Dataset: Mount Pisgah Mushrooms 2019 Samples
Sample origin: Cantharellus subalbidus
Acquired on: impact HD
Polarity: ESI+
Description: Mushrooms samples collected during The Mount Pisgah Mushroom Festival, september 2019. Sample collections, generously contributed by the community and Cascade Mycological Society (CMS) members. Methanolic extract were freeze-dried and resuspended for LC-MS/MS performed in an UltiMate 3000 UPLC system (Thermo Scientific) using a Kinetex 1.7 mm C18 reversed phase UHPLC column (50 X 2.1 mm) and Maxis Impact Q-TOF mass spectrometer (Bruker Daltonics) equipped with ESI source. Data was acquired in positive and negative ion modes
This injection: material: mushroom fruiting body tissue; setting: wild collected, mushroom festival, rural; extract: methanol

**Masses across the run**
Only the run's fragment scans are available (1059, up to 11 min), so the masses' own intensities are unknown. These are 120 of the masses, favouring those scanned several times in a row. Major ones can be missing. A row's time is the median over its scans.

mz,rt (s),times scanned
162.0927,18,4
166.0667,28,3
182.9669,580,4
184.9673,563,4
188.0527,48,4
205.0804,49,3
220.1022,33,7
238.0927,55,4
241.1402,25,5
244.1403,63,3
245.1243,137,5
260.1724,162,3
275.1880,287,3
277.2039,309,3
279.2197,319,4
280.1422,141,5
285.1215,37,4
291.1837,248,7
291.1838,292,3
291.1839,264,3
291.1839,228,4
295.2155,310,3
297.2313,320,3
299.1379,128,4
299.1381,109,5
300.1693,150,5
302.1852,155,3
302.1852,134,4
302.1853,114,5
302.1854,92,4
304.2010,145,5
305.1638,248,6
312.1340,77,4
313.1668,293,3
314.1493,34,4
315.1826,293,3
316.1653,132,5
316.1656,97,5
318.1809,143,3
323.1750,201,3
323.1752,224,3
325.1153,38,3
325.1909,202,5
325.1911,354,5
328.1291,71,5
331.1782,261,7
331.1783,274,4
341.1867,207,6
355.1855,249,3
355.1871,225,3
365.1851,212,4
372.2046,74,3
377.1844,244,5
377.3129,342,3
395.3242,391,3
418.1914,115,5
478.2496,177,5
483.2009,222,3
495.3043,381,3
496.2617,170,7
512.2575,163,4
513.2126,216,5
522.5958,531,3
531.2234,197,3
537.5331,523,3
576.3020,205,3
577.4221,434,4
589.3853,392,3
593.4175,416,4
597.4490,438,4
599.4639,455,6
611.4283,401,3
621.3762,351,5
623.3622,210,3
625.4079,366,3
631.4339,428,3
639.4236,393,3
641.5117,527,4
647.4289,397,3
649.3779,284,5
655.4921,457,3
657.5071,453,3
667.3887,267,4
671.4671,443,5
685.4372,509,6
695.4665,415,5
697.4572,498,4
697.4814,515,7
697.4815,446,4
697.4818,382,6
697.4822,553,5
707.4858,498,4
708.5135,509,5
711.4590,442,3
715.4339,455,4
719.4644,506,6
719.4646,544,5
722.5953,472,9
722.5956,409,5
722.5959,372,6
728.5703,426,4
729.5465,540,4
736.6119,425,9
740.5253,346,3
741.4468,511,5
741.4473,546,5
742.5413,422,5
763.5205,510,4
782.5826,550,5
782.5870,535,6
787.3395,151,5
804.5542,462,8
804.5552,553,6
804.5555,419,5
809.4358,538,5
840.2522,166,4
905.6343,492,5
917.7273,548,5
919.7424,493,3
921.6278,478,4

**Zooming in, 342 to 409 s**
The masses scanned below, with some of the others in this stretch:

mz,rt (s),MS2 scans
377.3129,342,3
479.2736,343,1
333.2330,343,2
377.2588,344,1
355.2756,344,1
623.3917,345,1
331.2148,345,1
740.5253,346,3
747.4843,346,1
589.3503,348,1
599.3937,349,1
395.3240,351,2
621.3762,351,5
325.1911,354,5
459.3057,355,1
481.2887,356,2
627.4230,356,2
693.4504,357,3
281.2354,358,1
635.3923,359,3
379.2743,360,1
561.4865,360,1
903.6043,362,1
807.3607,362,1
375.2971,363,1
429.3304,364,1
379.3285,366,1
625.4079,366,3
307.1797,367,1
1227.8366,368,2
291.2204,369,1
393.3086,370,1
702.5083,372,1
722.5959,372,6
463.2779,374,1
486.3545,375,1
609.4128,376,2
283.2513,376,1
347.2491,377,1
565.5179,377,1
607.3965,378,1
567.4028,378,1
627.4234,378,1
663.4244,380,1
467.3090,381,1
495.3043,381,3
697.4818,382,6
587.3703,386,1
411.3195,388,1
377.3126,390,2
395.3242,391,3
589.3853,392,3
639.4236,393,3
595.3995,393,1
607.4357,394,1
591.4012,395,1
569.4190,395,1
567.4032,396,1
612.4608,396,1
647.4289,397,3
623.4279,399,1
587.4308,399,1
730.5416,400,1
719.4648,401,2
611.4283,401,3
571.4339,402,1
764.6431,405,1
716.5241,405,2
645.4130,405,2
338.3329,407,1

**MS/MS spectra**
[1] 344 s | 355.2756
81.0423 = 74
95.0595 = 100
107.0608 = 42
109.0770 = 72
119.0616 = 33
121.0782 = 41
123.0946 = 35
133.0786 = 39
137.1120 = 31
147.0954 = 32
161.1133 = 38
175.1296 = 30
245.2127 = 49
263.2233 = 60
By mass alone: 107.0608 C6H7N2+, 95.0595 C5H7N2+.

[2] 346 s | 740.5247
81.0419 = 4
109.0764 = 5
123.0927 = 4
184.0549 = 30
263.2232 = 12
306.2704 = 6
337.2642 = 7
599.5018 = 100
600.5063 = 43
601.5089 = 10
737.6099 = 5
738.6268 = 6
Level 3: PE 36:4 | C41H74NO8P | [M+H]+.
Peak formulas, by exact mass:
263.2232 = C17H29NO+•
599.5018 = C39H67O4+

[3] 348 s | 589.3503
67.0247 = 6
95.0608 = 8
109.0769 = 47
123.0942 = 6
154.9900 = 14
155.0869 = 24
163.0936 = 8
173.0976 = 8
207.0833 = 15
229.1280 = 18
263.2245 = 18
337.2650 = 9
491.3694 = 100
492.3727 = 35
Best ion formula, uncertain: C30H54O9P+. This ion alone may not settle the call.

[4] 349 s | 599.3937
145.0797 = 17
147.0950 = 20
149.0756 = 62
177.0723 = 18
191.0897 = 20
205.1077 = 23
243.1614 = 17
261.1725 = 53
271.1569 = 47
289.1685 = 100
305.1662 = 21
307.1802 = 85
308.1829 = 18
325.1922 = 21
Unassigned.

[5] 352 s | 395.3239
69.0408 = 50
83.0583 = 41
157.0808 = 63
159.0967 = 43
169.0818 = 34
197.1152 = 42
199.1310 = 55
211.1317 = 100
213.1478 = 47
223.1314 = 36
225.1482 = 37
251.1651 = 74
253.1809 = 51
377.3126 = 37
Losses from the precursor: H2O to 377.3126.

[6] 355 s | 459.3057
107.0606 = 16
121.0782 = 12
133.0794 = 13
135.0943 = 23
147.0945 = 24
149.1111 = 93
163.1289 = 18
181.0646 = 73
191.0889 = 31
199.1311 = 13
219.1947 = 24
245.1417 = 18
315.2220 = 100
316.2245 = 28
By mass alone: 107.0606 C6H7N2+.

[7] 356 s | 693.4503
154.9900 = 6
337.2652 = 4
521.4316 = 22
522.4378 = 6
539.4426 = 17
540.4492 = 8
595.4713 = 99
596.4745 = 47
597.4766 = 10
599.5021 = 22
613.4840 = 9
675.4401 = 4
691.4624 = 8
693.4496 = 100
Best ion formula, uncertain: C39H66O8P+. A better scan would help confirm this.

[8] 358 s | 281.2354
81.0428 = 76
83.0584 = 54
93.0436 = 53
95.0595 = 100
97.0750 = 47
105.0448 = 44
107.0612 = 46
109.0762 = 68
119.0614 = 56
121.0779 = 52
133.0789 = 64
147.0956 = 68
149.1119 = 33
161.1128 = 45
By mass alone: 109.0762 C6H9N2+.

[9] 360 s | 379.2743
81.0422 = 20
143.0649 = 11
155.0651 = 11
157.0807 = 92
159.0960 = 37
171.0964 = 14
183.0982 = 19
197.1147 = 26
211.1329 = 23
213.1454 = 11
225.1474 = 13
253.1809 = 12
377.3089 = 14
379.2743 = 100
Not annotated.

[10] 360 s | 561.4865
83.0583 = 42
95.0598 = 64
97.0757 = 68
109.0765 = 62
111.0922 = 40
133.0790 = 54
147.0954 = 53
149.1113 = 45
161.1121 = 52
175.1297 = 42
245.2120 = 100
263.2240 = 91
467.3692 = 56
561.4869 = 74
By mass alone: 111.0922 C6H11N2+, 109.0765 C6H9N2+, 97.0757 C5H9N2+, 95.0598 C5H7N2+.

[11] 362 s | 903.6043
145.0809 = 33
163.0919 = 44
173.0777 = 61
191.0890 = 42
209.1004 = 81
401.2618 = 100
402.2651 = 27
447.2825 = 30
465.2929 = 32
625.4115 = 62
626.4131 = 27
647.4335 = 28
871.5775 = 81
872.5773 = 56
Losses from the precursor: CH4O to 871.5775.

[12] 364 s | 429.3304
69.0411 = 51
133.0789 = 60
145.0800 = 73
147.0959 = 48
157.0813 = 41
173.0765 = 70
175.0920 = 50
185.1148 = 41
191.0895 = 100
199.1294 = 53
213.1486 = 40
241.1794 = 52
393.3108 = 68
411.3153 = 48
No annotation.

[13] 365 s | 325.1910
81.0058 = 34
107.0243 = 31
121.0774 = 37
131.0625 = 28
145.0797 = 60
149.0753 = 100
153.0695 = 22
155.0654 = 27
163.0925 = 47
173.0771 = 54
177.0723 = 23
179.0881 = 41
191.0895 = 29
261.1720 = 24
No annotation.

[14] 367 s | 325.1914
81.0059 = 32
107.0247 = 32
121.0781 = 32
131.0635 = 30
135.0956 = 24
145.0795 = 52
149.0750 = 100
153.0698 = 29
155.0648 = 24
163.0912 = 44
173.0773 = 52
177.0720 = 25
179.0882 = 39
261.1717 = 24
Unknown.

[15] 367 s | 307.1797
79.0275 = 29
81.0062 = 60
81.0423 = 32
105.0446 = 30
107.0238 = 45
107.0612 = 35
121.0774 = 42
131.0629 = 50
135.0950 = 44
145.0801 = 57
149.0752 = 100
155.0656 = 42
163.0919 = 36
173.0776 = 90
By mass alone: 105.0446 C6H5N2+.

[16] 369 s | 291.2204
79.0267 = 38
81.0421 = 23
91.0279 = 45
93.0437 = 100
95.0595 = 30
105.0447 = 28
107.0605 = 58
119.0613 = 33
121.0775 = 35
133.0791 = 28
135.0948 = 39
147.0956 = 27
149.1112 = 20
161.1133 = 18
Unknown.

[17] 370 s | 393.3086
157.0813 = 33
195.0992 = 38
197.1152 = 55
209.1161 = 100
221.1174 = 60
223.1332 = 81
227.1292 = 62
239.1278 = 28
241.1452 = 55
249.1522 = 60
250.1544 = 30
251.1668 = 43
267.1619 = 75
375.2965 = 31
Losses from the precursor: H2O to 375.2965.

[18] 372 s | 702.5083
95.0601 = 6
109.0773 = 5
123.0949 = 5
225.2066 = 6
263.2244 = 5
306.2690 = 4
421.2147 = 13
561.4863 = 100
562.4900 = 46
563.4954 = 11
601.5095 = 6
Lipid: PE 33:2 (C38H72NO8P, [M+H]+).
Peak formulas, by exact mass:
561.4863 = C36H65O4+

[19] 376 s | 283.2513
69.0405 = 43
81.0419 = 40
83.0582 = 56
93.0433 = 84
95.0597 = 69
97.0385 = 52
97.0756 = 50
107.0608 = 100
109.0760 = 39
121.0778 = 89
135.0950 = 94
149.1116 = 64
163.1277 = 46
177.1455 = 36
Unknown.

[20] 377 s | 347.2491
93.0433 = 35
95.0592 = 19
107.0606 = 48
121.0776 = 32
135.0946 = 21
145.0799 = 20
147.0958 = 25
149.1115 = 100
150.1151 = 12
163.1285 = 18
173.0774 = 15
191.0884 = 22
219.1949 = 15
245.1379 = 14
By mass alone: 107.0606 C6H7N2+.

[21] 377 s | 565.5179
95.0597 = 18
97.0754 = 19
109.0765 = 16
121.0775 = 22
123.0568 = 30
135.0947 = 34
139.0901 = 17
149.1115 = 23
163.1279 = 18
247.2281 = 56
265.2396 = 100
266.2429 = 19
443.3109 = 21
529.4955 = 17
Losses from the precursor: 2 H2O to 529.4955. By mass alone: 109.0765 C6H9N2+, 97.0754 C5H9N2+, 95.0597 C5H7N2+.

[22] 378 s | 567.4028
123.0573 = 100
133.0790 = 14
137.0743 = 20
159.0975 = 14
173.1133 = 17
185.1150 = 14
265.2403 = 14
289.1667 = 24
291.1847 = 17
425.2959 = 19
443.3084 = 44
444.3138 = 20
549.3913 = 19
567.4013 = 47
Losses from the precursor: H2O to 549.3913.

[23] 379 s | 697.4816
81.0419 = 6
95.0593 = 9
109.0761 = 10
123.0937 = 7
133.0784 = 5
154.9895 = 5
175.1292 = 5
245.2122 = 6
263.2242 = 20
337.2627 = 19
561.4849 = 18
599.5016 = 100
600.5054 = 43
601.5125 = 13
C39H70O8P+; most likely C39H69O8P as [M+H]+. No structure assigned. Class: Glycerophospholipids.
Peak formulas, by exact mass:
154.9895 = C6H4O3P+
245.2122 = C14H29O3+
561.4849 = C36H65O4+
599.5016 = C39H67O4+ loss of H3PO4

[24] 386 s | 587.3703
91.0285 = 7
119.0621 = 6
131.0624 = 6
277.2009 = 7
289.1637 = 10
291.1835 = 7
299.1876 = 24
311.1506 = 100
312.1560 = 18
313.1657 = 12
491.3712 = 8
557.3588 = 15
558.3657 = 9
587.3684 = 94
Losses from the precursor: CH2O to 557.3588. By mass alone: 91.0285 C5H3N2+.

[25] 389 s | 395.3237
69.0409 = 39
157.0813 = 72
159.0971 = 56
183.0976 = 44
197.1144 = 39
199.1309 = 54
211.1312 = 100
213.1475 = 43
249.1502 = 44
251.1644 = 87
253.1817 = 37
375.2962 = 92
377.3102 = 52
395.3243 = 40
No annotation.

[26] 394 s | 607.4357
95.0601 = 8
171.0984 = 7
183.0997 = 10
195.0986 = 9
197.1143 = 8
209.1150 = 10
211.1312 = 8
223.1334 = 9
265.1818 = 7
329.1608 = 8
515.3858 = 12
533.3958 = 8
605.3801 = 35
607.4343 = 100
By mass alone: 95.0601 C5H7N2+.

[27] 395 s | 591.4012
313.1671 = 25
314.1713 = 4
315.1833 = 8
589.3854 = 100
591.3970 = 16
Ranked ion formulas (unconfirmed): C33H55N2O7+, score 0.27.

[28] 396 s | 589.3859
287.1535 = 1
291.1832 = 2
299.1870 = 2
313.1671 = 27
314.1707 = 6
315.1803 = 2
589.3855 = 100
Ranked ion formulas (unconfirmed): C33H53N2O7+, score 0.24.

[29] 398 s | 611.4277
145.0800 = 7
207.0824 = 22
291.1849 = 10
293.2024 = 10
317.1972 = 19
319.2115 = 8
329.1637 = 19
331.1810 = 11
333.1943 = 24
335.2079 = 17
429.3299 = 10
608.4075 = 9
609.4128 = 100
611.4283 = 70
Unknown.

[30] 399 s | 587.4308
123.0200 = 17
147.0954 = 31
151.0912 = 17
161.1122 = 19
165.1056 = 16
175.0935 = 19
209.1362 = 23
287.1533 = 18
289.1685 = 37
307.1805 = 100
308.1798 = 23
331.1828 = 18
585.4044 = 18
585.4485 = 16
Unknown.

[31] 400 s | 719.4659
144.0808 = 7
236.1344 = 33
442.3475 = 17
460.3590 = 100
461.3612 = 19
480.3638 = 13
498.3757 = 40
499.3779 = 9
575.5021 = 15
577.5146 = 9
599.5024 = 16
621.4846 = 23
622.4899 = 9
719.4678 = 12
Best ion formula, uncertain: C39H69NaO8P+. A better scan would help confirm this.

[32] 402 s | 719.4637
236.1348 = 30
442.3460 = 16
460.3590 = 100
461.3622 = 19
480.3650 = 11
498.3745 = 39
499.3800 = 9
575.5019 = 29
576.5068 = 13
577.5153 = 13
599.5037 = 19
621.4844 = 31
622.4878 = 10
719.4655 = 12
Best ion formula, uncertain: C39H69NaO8P+. A better scan would help confirm this.

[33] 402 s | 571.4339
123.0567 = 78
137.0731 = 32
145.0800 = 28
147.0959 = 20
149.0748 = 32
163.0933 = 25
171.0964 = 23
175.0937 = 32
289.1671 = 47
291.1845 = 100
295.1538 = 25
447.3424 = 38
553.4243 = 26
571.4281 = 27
Losses from the precursor: H2O to 553.4243.

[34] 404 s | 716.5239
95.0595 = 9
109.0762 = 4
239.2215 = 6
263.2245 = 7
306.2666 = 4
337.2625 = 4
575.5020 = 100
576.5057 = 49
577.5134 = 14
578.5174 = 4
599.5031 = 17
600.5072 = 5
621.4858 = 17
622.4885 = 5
[M+H]+ of PE 34:2, C39H74NO8P (rule-based lipid annotation).
Peak formulas, by exact mass:
575.5020 = C37H67O4+
621.4858 = C34H70O7P+ loss of C5H5NO

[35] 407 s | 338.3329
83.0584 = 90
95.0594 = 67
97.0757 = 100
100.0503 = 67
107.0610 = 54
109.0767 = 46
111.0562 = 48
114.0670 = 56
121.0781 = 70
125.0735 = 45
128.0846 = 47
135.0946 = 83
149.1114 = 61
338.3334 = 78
By mass alone: 109.0767 C6H9N2+, 100.0503 C3H6N3O+, 97.0757 C5H9N2+.

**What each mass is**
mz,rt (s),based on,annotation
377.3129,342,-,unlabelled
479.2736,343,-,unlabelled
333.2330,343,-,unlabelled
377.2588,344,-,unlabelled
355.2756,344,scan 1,unlabelled
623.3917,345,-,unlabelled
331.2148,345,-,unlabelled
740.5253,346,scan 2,"PE 36:4, C41H74NO8P [M+H]+"
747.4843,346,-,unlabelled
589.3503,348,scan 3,tentatively C30H54O9P+
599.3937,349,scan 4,unlabelled
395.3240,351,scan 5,unlabelled
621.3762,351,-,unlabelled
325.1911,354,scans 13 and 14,unlabelled
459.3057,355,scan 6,unlabelled
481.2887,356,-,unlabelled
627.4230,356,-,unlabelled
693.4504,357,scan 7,tentatively C39H66O8P+
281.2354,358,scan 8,unlabelled
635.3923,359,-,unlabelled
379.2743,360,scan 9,unlabelled
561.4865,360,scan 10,unlabelled
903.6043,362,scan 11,unlabelled
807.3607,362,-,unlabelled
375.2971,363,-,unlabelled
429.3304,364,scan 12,unlabelled
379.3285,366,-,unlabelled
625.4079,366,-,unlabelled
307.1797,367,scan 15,unlabelled
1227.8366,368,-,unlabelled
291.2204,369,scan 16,unlabelled
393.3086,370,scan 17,unlabelled
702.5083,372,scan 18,"PE 33:2, C38H72NO8P [M+H]+"
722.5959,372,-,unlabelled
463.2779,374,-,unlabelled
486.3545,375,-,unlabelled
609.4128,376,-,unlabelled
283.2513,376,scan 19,unlabelled
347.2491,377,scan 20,unlabelled
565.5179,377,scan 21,unlabelled
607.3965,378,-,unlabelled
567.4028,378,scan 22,unlabelled
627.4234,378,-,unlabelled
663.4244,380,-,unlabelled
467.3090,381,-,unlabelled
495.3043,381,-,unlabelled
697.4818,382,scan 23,probably C39H69O8P [M+H]+
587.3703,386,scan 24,unlabelled
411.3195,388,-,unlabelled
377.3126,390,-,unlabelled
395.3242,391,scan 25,unlabelled
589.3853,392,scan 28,unlabelled
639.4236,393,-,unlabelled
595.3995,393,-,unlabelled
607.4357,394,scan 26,unlabelled
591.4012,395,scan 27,unlabelled
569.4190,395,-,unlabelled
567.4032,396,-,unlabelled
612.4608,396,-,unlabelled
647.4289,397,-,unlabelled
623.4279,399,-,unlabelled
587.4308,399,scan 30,unlabelled
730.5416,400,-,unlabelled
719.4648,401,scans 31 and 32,tentatively C39H69NaO8P+
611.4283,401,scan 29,unlabelled
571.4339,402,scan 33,unlabelled
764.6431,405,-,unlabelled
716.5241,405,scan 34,"PE 34:2, C39H74NO8P [M+H]+"
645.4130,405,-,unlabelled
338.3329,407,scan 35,unlabelled